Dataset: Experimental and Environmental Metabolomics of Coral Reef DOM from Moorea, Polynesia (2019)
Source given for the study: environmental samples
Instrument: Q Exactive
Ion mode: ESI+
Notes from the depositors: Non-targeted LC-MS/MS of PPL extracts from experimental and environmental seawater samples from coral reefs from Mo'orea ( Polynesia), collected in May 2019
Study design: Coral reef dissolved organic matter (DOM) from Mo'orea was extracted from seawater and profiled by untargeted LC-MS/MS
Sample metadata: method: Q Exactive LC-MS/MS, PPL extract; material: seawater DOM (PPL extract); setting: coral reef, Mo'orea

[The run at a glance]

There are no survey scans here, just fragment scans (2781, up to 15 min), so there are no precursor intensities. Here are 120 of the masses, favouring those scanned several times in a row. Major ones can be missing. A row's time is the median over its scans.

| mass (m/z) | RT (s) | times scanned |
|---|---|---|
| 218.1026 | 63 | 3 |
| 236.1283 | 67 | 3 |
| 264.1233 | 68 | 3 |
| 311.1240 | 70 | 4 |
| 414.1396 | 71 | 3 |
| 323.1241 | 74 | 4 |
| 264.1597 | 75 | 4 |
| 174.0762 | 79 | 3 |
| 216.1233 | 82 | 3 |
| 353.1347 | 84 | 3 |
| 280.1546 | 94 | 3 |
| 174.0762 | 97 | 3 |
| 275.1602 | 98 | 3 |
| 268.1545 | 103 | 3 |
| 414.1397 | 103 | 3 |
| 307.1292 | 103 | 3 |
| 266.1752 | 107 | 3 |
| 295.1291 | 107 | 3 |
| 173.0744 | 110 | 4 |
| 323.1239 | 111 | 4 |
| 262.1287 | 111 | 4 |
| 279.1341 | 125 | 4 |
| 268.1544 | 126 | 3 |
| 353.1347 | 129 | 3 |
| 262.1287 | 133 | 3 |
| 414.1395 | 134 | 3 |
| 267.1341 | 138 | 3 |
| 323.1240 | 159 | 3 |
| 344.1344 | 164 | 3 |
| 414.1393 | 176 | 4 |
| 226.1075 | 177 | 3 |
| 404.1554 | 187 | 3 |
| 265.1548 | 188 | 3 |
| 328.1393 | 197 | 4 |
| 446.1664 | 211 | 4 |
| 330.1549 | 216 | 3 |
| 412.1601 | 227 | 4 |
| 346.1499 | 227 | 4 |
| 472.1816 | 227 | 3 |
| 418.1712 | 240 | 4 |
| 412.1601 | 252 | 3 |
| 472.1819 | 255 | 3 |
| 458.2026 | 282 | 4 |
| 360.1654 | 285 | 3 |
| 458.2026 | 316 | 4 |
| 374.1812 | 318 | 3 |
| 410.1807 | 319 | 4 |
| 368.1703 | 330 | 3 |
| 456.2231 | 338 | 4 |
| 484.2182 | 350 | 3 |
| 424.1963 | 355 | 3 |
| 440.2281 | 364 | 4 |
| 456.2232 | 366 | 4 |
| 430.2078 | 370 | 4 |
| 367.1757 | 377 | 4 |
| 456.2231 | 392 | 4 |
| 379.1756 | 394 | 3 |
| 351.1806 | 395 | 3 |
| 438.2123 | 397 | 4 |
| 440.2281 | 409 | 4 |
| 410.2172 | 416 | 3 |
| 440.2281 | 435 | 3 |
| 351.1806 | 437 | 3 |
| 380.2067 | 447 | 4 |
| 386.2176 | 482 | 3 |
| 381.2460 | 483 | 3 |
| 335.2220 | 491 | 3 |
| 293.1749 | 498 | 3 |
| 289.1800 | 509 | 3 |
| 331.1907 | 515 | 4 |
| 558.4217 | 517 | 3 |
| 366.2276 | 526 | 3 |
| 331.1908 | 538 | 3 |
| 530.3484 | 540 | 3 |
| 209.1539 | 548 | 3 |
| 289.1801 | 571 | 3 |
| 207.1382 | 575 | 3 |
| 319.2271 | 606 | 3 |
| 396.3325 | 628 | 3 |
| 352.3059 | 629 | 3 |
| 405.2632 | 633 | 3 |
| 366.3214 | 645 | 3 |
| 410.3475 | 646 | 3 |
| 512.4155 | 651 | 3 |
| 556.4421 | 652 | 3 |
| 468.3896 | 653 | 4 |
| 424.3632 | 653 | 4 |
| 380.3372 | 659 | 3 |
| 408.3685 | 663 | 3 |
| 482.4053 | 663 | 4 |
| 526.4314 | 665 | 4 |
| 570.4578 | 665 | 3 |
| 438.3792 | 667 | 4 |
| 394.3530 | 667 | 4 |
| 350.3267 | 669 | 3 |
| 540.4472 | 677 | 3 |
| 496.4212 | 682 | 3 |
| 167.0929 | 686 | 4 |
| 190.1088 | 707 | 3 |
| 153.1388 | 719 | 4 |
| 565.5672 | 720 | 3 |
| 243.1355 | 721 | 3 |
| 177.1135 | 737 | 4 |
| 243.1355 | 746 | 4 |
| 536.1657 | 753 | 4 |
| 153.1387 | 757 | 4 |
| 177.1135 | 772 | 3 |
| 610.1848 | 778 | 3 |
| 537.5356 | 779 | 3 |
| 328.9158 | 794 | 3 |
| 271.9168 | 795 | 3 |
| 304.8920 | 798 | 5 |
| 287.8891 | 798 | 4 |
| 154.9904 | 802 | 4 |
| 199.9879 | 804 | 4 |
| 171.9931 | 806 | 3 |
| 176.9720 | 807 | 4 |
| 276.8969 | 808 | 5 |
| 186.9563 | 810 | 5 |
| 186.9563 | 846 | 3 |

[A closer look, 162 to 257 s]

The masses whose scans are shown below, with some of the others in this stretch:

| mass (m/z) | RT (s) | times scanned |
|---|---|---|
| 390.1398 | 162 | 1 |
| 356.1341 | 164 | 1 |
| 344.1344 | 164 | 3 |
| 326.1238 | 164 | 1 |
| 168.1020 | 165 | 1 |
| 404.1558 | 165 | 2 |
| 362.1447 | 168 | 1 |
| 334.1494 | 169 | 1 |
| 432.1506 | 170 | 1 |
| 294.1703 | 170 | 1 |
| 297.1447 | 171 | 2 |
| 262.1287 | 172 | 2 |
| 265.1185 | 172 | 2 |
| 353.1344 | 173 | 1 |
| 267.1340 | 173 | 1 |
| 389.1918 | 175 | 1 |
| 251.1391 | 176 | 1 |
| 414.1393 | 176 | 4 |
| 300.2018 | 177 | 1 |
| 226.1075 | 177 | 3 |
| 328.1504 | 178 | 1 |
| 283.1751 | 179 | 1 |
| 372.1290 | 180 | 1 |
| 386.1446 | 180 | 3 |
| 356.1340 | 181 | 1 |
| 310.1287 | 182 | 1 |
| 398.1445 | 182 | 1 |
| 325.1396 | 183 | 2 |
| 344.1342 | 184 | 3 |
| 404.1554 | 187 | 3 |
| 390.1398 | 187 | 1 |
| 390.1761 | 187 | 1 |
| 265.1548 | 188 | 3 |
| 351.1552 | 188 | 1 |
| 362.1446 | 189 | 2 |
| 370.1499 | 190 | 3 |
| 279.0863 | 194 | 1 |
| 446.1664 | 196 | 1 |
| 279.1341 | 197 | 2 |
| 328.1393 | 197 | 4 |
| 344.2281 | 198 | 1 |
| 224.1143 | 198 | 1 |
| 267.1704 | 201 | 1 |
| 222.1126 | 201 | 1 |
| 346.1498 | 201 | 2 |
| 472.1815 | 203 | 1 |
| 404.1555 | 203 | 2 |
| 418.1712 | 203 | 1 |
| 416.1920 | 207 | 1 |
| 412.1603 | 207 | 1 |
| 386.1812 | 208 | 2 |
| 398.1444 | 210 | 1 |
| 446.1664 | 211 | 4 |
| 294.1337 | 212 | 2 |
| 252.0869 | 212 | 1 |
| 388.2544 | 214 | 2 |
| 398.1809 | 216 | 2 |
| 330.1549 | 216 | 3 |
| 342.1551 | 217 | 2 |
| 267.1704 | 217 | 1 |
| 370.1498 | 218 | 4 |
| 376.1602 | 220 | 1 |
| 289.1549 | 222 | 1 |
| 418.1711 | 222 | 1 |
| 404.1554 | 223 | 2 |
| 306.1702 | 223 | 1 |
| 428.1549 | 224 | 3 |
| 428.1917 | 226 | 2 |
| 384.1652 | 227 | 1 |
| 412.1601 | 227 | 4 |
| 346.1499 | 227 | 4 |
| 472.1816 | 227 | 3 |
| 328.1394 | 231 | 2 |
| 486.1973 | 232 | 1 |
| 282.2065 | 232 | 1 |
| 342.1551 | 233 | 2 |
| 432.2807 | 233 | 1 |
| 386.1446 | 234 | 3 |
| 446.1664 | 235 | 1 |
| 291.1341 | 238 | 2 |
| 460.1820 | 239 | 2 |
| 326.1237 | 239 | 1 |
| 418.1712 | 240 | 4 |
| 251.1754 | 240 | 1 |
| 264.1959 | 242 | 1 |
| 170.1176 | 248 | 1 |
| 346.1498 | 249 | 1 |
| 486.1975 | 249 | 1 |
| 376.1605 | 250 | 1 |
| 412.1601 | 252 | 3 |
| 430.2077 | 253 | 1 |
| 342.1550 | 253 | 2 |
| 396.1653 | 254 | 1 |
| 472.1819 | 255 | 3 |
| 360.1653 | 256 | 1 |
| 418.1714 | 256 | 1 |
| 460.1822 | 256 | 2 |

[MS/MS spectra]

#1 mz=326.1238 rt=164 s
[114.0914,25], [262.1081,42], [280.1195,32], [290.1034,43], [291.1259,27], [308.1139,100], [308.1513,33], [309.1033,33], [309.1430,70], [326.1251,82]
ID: C15H20NO7+; most likely C15H19NO7 as [M+H]+. No structure assigned.
Assigned peaks: m/z 114.0914 C6H12NO+; m/z 262.1081 C14H16NO4+ (CH2O2 + H2O lost); m/z 290.1034 C15H16NO5+ (2 H2O lost); m/z 308.1139 C15H18NO6+ (H2O lost); m/z 326.1251 precursor

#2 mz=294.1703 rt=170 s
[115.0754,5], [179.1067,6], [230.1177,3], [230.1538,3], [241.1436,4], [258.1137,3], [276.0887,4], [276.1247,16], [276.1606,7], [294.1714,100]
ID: Composition C16H24NO4+; not identified further.
Assigned peaks: m/z 115.0754 C6H11O2+; m/z 179.1067 C11H15O2+; m/z 230.1177 C14H16NO2+; m/z 230.1538 C15H20NO+ (CH2O2 + H2O lost); m/z 241.1436 C13H21O4+ (C3H3N lost); m/z 276.1606 C16H22NO3+ (H2O lost); m/z 294.1714 precursor

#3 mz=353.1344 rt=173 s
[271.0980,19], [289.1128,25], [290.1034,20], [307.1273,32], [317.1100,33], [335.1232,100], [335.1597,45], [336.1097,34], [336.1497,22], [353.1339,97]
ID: Ion formula probably C16H21N2O7+.
Assigned peaks: m/z 290.1034 C15H16NO5+ (CH5NO2 lost); m/z 335.1232 C16H19N2O6+ (H2O lost); m/z 353.1339 precursor

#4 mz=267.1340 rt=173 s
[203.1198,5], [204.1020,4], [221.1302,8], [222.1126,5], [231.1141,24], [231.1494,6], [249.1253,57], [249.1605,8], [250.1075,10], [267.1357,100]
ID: C13H19N2O4+; most likely C13H18N2O4 as [M+H]+. No structure assigned.

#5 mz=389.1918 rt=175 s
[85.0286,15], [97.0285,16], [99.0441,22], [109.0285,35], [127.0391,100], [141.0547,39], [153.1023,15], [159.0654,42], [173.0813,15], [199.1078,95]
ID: Ion formula probably C17H29N2O8+. Another ion of the same compound would help confirm this.
Assigned peaks: m/z 85.0286 C4H5O2+; m/z 97.0285 C5H5O2+; m/z 99.0441 C5H7O2+; m/z 109.0285 C6H5O2+; m/z 127.0391 C6H7O3+; m/z 141.0547 C7H9O3+; m/z 153.1023 C8H13N2O+; m/z 159.0654 C7H11O4+; m/z 173.0813 C8H13O4+; m/z 199.1078 C9H15N2O3+

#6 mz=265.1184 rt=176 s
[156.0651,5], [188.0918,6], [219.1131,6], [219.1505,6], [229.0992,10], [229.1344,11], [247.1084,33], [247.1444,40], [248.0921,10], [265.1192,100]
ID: Composition C13H17N2O4+; not identified further.

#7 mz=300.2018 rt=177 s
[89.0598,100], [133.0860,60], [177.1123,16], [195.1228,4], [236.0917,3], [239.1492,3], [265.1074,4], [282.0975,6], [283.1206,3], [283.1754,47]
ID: Hexaethylene glycol, OCCOCCOCCOCCOCCOCCO; C12H26O7, [M+NH4]+. No standard was run. Class: Organooxygen compounds.
Possible structures for C12H26O7 [M+NH4]+ (probability): Hexaethylene glycol, OCCOCCOCCOCCOCCOCCO 95%; not listed 5%
Assigned peaks: m/z 89.0598 C4H9O2+; m/z 283.1754 C12H27O7+ (NH3 lost)

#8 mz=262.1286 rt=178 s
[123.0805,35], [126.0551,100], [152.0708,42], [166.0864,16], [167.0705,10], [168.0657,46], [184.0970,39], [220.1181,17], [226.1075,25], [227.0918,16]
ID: C11H20NO6+; most likely C11H19NO6 as [M+H]+. No structure assigned.
Assigned peaks: m/z 123.0805 C8H11O+; m/z 126.0551 C6H8NO2+; m/z 152.0708 C8H10NO2+; m/z 166.0864 C9H12NO2+; m/z 167.0705 C9H11O3+; m/z 168.0657 C8H10NO3+; m/z 184.0970 C9H14NO3+ (C2H6O3 lost); m/z 220.1181 C9H18NO5+ (C2H2O lost); m/z 226.1075 C11H16NO4+ (2 H2O lost); m/z 227.0918 C11H15O5+ (H2O + NH3 lost)

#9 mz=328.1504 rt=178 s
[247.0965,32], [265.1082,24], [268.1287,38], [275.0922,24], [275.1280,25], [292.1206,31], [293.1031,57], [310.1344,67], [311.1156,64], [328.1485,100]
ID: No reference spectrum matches. No confident formula. Neutral losses: C2H4O2 to 268.1287.

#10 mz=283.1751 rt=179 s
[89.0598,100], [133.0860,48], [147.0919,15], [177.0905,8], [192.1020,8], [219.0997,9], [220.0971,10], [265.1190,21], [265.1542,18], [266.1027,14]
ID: Appears at about the same time as scan 7, and together they fit one molecule, C12H26O7, as [M+NH4]+ there and [M+H]+ here. From this scan alone: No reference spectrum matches. Candidate ion formulas, none certain: C12H27O7+ 0.17. Small ions: 147.0919 C9H11N2+, 89.0598 C4H9O2+.

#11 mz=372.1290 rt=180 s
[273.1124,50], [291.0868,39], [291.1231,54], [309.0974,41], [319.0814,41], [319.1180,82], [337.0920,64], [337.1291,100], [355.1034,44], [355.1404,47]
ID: Composition C16H22NO9+; not identified further.
Assigned peaks: m/z 291.0868 C15H15O6+; m/z 309.0974 C15H17O7+ (CH5NO2 lost); m/z 319.0814 C16H15O7+ (2 H2O + NH3 lost); m/z 337.0920 C16H17O8+ (H2O + NH3 lost); m/z 355.1034 C16H19O9+ (NH3 lost)

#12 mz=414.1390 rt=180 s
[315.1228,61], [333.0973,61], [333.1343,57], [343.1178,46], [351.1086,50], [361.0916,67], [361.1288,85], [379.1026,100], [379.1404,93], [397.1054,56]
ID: C18H24NO10+; most likely C18H20O10 as [M+NH4]+. No structure assigned.
Assigned peaks: m/z 333.0973 C17H17O7+; m/z 351.1086 C17H19O8+ (CH5NO2 lost); m/z 361.0916 C18H17O8+ (2 H2O + NH3 lost); m/z 379.1026 C18H19O9+ (H2O + NH3 lost)

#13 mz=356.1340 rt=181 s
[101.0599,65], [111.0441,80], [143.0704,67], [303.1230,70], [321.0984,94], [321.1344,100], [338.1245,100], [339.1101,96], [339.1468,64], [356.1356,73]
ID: Ion formula probably C16H22NO8+.
Assigned peaks: m/z 101.0599 C5H9O2+; m/z 111.0441 C6H7O2+; m/z 143.0704 C7H11O3+; m/z 338.1245 C16H20NO7+ (H2O lost); m/z 356.1356 precursor

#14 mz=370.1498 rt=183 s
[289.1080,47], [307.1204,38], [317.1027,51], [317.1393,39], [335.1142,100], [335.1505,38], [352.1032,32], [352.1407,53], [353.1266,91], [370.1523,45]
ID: C17H24NO8+; most likely C17H20O8 as [M+NH4]+. No structure assigned.

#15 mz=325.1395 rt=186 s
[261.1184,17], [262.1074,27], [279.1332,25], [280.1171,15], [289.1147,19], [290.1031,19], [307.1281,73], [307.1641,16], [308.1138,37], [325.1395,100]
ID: Composition C15H21N2O6+; not identified further.
Assigned peaks: m/z 262.1074 C14H16NO4+ (CH5NO2 lost); m/z 290.1031 C15H16NO5+ (H2O + NH3 lost); m/z 308.1138 C15H18NO6+ (NH3 lost); m/z 325.1395 precursor

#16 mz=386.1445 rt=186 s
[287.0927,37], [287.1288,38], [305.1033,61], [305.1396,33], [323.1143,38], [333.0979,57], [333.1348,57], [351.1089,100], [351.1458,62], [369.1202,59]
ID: C17H24NO9+; most likely C17H20O9 as [M+NH4]+. No structure assigned.

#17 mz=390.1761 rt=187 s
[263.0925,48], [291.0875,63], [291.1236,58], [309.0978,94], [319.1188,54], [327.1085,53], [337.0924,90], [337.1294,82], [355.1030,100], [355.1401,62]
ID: C17H28NO9+; most likely C17H24O9 as [M+NH4]+. No structure assigned.
Assigned peaks: m/z 263.0925 C14H15O5+; m/z 291.0875 C15H15O6+; m/z 291.1236 C16H19O5+; m/z 309.0978 C15H17O7+; m/z 319.1188 C17H19O6+; m/z 327.1085 C15H19O8+; m/z 337.1294 C17H21O7+ (2 H2O + NH3 lost); m/z 355.1401 C17H23O8+ (H2O + NH3 lost)

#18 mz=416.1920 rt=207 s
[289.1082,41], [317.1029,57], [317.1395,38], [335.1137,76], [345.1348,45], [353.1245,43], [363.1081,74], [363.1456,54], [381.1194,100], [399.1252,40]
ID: C19H30NO9+; most likely C19H26O9 as [M+NH4]+. No structure assigned.
Assigned peaks: m/z 289.1082 C16H17O5+; m/z 317.1029 C17H17O6+; m/z 317.1395 C18H21O5+; m/z 335.1137 C17H19O7+; m/z 353.1245 C17H21O8+

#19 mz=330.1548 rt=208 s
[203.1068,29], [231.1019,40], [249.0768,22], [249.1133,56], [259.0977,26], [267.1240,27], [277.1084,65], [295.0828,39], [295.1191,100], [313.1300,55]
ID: C15H24NO7+; most likely C15H20O7 as [M+NH4]+. No structure assigned.
Assigned peaks: m/z 203.1068 C13H15O2+; m/z 231.1019 C14H15O3+; m/z 249.0768 C13H13O5+; m/z 249.1133 C14H17O4+; m/z 259.0977 C15H15O4+; m/z 267.1240 C14H19O5+ (CH5NO2 lost)

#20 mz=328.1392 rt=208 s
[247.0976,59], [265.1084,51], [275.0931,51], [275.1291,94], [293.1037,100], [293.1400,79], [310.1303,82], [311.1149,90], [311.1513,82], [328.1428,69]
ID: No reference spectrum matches. No confident formula.

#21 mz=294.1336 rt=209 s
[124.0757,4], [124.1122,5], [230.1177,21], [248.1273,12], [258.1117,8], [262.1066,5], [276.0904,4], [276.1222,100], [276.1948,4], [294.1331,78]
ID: C15H20NO5+; most likely C15H19NO5 as [M+H]+. No structure assigned.

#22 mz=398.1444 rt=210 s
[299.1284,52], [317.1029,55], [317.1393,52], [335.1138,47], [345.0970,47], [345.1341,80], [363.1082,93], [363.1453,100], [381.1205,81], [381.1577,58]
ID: Composition C18H24NO9+; not identified further.
Assigned peaks: m/z 317.1029 C17H17O6+; m/z 335.1138 C17H19O7+ (CH5NO2 lost); m/z 345.0970 C18H17O7+ (2 H2O + NH3 lost); m/z 363.1082 C18H19O8+ (H2O + NH3 lost)

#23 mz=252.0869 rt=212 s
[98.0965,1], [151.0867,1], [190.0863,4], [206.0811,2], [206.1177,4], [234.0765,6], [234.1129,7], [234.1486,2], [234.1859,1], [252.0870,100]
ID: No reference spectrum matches. No confident formula. Neutral losses: H2O to 234.0765, CH2O2 to 206.0811. Small ions: 98.0965 C6H12N+.

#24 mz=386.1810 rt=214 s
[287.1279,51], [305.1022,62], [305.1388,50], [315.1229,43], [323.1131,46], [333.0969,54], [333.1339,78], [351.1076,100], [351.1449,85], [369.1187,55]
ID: C18H28NO8+; most likely C18H24O8 as [M+NH4]+. No structure assigned.
Assigned peaks: m/z 287.1279 C17H19O4+; m/z 305.1022 C16H17O6+; m/z 305.1388 C17H21O5+; m/z 315.1229 C18H19O5+; m/z 323.1131 C16H19O7+; m/z 333.1339 C18H21O6+ (2 H2O + NH3 lost); m/z 351.1449 C18H23O7+ (H2O + NH3 lost)

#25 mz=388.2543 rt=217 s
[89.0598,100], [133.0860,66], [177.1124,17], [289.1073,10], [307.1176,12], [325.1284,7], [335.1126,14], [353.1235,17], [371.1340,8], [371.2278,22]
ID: [M+NH4]+ of C16H34O9; best candidate, uncertain: Octaethylene glycol, OCCOCCOCCOCCOCCOCCOCCOCCO. Class: Organooxygen compounds.
Possible structures for C16H34O9 [M+NH4]+ (probability): Octaethylene glycol, OCCOCCOCCOCCOCCOCCOCCOCCO 61%; not listed 39%
Assigned peaks: m/z 89.0598 C4H9O2+; m/z 177.1124 C8H17O4+; m/z 371.2278 C16H35O9+ (NH3 lost)

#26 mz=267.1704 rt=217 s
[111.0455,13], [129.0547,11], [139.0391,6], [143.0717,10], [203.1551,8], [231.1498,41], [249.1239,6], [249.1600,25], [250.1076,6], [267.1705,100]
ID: C14H23N2O3+; most likely C14H22N2O3 as [M+H]+. No structure assigned.
Assigned peaks: m/z 129.0547 C6H9O3+; m/z 139.0391 C7H7O3+; m/z 203.1551 C13H19N2+ (CH2O2 + H2O lost); m/z 231.1498 C14H19N2O+ (2 H2O lost); m/z 249.1600 C14H21N2O2+ (H2O lost); m/z 267.1705 precursor

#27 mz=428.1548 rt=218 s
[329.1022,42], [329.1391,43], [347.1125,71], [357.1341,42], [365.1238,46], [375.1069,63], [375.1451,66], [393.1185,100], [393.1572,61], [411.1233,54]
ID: C19H26NO10+; most likely C19H22O10 as [M+NH4]+. No structure assigned.
Assigned peaks: m/z 329.1022 C18H17O6+; m/z 347.1125 C18H19O7+; m/z 365.1238 C18H21O8+ (CH5NO2 lost); m/z 375.1069 C19H19O8+ (2 H2O + NH3 lost); m/z 393.1185 C19H21O9+ (H2O + NH3 lost)

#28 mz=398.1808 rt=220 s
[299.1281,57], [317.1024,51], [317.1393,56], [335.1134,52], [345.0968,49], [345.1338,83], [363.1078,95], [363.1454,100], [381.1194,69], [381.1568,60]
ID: C19H28NO8+; most likely C19H24O8 as [M+NH4]+. No structure assigned.
Assigned peaks: m/z 299.1281 C18H19O4+; m/z 317.1024 C17H17O6+; m/z 317.1393 C18H21O5+; m/z 335.1134 C17H19O7+; m/z 345.1338 C19H21O6+ (2 H2O + NH3 lost)

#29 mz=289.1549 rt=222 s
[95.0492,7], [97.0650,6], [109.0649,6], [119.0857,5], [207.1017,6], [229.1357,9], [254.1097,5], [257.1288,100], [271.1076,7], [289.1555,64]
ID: [M+H]+ of C16H20N2O3; best candidate, uncertain: COC(=O)c1ccc(C)cc1C1=NC(C)(C(C)C)C(=O)N1.
Possible structures for C16H20N2O3 [M+H]+ (probability): COC(=O)c1ccc(C)cc1C1=NC(C)(C(C)C)C(=O)N1 61%; Rollipyrrole, C=CC1=C(C)C(=O)NC1(C=C1NC(=O)C(CC)=C1C)OC 12%; methyl 5-[2-(1H-indol-3-yl)ethylamino]-5-oxopentanoate, COC(=O)CCCC(=O)NCCc1c[nH]c2ccccc12 5%; Imazamethabenz methyl (meta), COC(=O)c1cc(C)ccc1C1=NC(C)(C(C)C)C(=O)N1 5%; not listed 17%
Assigned peaks: m/z 95.0492 C6H7O+; m/z 97.0650 C6H9O+; m/z 109.0649 C7H9O+; m/z 119.0857 C9H11+; m/z 207.1017 C12H15O3+ (C4H6N2 lost); m/z 257.1288 C15H17N2O2+ (CH4O lost); m/z 289.1555 precursor

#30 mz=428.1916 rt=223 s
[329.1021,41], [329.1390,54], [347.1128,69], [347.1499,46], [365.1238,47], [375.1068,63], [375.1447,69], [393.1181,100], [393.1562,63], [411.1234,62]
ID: C20H30NO9+; most likely C20H26O9 as [M+NH4]+. No structure assigned.
Assigned peaks: m/z 329.1021 C18H17O6+; m/z 329.1390 C19H21O5+; m/z 347.1128 C18H19O7+; m/z 347.1499 C19H23O6+; m/z 365.1238 C18H21O8+; m/z 375.1447 C20H23O7+ (2 H2O + NH3 lost)

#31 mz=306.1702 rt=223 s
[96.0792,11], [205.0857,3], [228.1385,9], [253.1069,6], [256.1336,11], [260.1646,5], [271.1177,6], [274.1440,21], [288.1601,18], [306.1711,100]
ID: C17H24NO4+; most likely C17H23NO4 as [M+H]+. No structure assigned.
Assigned peaks: m/z 205.0857 C12H13O3+; m/z 228.1385 C15H18NO+ (C2H6O3 lost); m/z 256.1336 C16H18NO2+; m/z 260.1646 C16H22NO2+ (CH2O2 lost); m/z 274.1440 C16H20NO3+ (CH4O lost); m/z 288.1601 C17H22NO3+ (H2O lost); m/z 306.1711 precursor

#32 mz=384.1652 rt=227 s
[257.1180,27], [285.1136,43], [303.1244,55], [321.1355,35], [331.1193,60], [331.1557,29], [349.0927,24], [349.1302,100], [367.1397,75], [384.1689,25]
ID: C18H26NO8+; most likely C18H22O8 as [M+NH4]+. No structure assigned.

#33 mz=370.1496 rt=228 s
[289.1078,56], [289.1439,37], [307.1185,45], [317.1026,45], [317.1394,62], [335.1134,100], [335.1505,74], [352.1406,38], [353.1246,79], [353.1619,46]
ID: C17H24NO8+; most likely C17H20O8 as [M+NH4]+. No structure assigned.
Assigned peaks: m/z 289.1078 C16H17O5+; m/z 307.1185 C16H19O6+ (CH5NO2 lost); m/z 317.1026 C17H17O6+ (2 H2O + NH3 lost); m/z 335.1134 C17H19O7+ (H2O + NH3 lost)

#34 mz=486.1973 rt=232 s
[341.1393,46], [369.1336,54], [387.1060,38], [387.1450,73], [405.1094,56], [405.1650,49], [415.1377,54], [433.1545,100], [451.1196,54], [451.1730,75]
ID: Ion formula probably C22H32NO11+. This scan alone may not settle the call.

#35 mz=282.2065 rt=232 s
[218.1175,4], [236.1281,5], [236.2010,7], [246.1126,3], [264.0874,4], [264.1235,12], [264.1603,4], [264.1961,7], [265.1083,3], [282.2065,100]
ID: Ion formula probably C16H28NO3+.

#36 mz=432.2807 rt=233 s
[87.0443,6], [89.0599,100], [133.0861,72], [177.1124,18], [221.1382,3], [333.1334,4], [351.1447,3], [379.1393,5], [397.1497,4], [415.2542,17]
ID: [M+NH4]+ of C18H38O10, probably Nonaethylene glycol, OCCOCCOCCOCCOCCOCCOCCOCCOCCO. Class: Organooxygen compounds.
Possible structures for C18H38O10 [M+NH4]+ (probability): Nonaethylene glycol, OCCOCCOCCOCCOCCOCCOCCOCCOCCO 86%; not listed 14%
Assigned peaks: m/z 87.0443 C4H7O2+; m/z 89.0599 C4H9O2+; m/z 177.1124 C8H17O4+; m/z 415.2542 C18H39O10+ (NH3 lost)

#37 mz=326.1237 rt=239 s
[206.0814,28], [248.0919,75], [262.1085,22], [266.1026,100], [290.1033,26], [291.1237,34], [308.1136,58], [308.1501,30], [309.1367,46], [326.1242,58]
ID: Tentatively O=C(O)CCCC(NC(Cc1ccc(O)cc1)C(=O)O)C(=O)O or a related isomer (C15H19NO7, [M+H]+).
Possible structures for C15H19NO7 [M+H]+ (probability): O=C(O)CCCC(NC(Cc1ccc(O)cc1)C(=O)O)C(=O)O 29%; CC(=O)OC(C)C(NC(Cc1ccc(O)cc1)C(=O)O)C(=O)O 18%; not listed 53%
Assigned peaks: m/z 206.0814 C11H12NO3+; m/z 248.0919 C13H14NO4+ (C2H6O3 lost); m/z 262.1085 C14H16NO4+ (CH2O2 + H2O lost); m/z 266.1026 C13H16NO5+ (C2H4O2 lost); m/z 290.1033 C15H16NO5+ (2 H2O lost); m/z 308.1136 C15H18NO6+ (H2O lost); m/z 326.1242 precursor

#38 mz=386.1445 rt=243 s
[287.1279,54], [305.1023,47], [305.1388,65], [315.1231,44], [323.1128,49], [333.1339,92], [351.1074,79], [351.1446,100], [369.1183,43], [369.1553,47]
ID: C17H24NO9+; most likely C17H20O9 as [M+NH4]+. No structure assigned.
Assigned peaks: m/z 305.1023 C16H17O6+; m/z 323.1128 C16H19O7+ (CH5NO2 lost); m/z 351.1074 C17H19O8+ (H2O + NH3 lost); m/z 369.1183 C17H21O9+ (NH3 lost)

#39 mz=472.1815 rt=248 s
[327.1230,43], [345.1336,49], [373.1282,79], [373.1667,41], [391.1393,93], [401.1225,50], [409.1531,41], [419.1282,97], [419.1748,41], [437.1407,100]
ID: C21H30NO11+; most likely C21H26O11 as [M+NH4]+. No structure assigned.
Assigned peaks: m/z 327.1230 C19H19O5+; m/z 345.1336 C19H21O6+; m/z 373.1282 C20H21O7+; m/z 391.1393 C20H23O8+; m/z 401.1225 C21H21O8+

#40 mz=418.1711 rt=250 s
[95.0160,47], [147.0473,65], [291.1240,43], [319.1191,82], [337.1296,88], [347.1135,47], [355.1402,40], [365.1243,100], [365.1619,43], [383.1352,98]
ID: C18H28NO10+; most likely C18H24O10 as [M+NH4]+. No structure assigned.

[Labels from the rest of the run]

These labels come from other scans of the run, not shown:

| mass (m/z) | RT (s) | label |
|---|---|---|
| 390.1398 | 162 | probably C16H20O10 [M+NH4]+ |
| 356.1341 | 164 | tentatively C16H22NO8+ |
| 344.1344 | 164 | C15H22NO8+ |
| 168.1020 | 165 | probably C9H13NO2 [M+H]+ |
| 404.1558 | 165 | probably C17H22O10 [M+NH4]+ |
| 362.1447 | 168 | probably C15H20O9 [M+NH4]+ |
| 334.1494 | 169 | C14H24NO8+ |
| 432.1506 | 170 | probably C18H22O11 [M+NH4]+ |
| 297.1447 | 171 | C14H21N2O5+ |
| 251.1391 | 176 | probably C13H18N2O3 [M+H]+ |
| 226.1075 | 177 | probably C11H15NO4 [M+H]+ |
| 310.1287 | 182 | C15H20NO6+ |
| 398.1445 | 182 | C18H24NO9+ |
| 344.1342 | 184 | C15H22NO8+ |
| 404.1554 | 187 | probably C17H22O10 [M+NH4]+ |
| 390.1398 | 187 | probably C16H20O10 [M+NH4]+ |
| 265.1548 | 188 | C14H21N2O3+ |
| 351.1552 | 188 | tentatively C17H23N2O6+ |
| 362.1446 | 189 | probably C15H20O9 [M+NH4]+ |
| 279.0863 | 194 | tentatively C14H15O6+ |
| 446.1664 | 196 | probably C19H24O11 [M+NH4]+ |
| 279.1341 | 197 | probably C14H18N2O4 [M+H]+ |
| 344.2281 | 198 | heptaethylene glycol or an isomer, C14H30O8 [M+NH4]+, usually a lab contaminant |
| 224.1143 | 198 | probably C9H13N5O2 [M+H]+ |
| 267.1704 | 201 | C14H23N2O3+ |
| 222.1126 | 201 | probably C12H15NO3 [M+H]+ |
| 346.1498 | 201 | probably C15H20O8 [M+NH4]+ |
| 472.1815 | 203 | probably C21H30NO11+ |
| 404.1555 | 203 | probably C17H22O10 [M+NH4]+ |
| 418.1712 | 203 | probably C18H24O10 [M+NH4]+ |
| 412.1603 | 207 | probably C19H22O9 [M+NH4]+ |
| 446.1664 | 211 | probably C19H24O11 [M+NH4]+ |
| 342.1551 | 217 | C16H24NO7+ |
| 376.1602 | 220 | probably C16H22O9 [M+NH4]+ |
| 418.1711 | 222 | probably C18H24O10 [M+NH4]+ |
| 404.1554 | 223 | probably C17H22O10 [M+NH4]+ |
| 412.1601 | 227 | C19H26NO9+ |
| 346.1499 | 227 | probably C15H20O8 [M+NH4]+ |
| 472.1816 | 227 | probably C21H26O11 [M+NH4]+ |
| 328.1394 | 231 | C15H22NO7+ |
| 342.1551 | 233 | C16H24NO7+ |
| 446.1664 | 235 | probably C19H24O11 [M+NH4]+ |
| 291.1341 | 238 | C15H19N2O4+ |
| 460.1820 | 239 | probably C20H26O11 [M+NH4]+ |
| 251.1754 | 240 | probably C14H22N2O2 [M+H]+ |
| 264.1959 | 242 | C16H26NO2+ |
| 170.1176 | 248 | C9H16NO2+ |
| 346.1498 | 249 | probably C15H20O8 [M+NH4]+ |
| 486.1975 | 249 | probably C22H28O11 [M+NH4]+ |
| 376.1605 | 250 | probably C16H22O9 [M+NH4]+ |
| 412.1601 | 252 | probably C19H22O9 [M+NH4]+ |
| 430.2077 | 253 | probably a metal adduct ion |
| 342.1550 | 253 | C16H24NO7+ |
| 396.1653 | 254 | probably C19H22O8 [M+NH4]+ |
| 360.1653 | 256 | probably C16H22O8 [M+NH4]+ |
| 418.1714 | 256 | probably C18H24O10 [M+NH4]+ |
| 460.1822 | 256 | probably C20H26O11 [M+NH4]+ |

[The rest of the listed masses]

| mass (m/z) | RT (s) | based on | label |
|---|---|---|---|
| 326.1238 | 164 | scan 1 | probably C15H19NO7 [M+H]+ |
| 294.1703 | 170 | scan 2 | C16H24NO4+ |
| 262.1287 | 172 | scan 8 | probably C11H19NO6 [M+H]+ |
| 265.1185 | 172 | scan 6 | probably C13H17N2O4+ |
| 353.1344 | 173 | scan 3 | tentatively C16H21N2O7+ |
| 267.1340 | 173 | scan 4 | probably C13H18N2O4 [M+H]+ |
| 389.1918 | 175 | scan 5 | tentatively C17H29N2O8+ |
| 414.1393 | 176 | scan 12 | probably C18H20O10 [M+NH4]+ |
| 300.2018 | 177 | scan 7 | Hexaethylene glycol, C12H26O7 [M+NH4]+, usually a lab contaminant |
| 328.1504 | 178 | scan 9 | not assigned |
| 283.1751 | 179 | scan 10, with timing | probably [M+H]+ of the molecule that gives 300.2018 (Hexaethylene glycol), usually a lab contaminant |
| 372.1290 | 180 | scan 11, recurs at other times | C16H22NO9+ (perhaps background, or a peak's tail) |
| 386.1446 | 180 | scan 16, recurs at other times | probably C17H20O9 [M+NH4]+ (perhaps background, or a peak's tail) |
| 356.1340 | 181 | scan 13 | tentatively C16H22NO8+ |
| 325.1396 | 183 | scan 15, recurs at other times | C15H21N2O6+ (perhaps background, or a peak's tail) |
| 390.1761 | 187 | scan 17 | probably C17H24O9 [M+NH4]+ |
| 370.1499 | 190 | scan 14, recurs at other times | probably C17H20O8 [M+NH4]+ (perhaps background, or a peak's tail) |
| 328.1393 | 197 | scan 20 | not assigned |
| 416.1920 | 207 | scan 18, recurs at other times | probably C19H26O9 [M+NH4]+ (perhaps background, or a peak's tail) |
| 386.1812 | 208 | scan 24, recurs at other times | probably C18H24O8 [M+NH4]+ (perhaps background, or a peak's tail) |
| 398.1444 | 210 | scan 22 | C18H24NO9+ |
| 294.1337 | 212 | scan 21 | probably C15H19NO5 [M+H]+ |
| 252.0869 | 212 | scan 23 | not assigned |
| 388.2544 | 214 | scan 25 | tentatively Octaethylene glycol, C16H34O9 [M+NH4]+, usually a lab contaminant |
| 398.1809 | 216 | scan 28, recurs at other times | probably C19H24O8 [M+NH4]+ (perhaps background, or a peak's tail) |
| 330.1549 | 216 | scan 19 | probably C15H20O7 [M+NH4]+ |
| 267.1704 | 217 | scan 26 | probably C14H22N2O3 [M+H]+ |
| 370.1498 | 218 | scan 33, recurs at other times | probably C17H20O8 [M+NH4]+ (perhaps background, or a peak's tail) |
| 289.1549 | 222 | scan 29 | tentatively COC(=O)c1ccc(C)cc1C1=NC(C)(C(C)C)C(=O)N1, C16H20N2O3 [M+H]+ |
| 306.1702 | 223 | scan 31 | probably C17H23NO4 [M+H]+ |
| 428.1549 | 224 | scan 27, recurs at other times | probably C19H22O10 [M+NH4]+ (perhaps background, or a peak's tail) |
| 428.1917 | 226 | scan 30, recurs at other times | probably C20H26O9 [M+NH4]+ (perhaps background, or a peak's tail) |
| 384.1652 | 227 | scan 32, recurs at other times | probably C18H22O8 [M+NH4]+ (perhaps background, or a peak's tail) |
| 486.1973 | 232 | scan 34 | tentatively C22H32NO11+ |
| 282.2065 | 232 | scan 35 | tentatively C16H28NO3+ |
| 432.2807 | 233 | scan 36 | likely Nonaethylene glycol, C18H38O10 [M+NH4]+, usually a lab contaminant |
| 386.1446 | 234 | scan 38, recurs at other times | probably C17H20O9 [M+NH4]+ (perhaps background, or a peak's tail) |
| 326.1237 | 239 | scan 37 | tentatively O=C(O)CCCC(NC(Cc1ccc(O)cc1)C(=O)O)C(=O)O or an isomer, C15H19NO7 [M+H]+ |
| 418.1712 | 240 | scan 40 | probably C18H24O10 [M+NH4]+ |
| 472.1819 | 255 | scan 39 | probably C21H26O11 [M+NH4]+ |

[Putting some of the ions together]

- At 177 s, 2 masses probably come from one molecule, Hexaethylene glycol (C12H26O7), usually a lab contaminant: 300.2018 [M+NH4]+ and 283.1751 [M+H]+.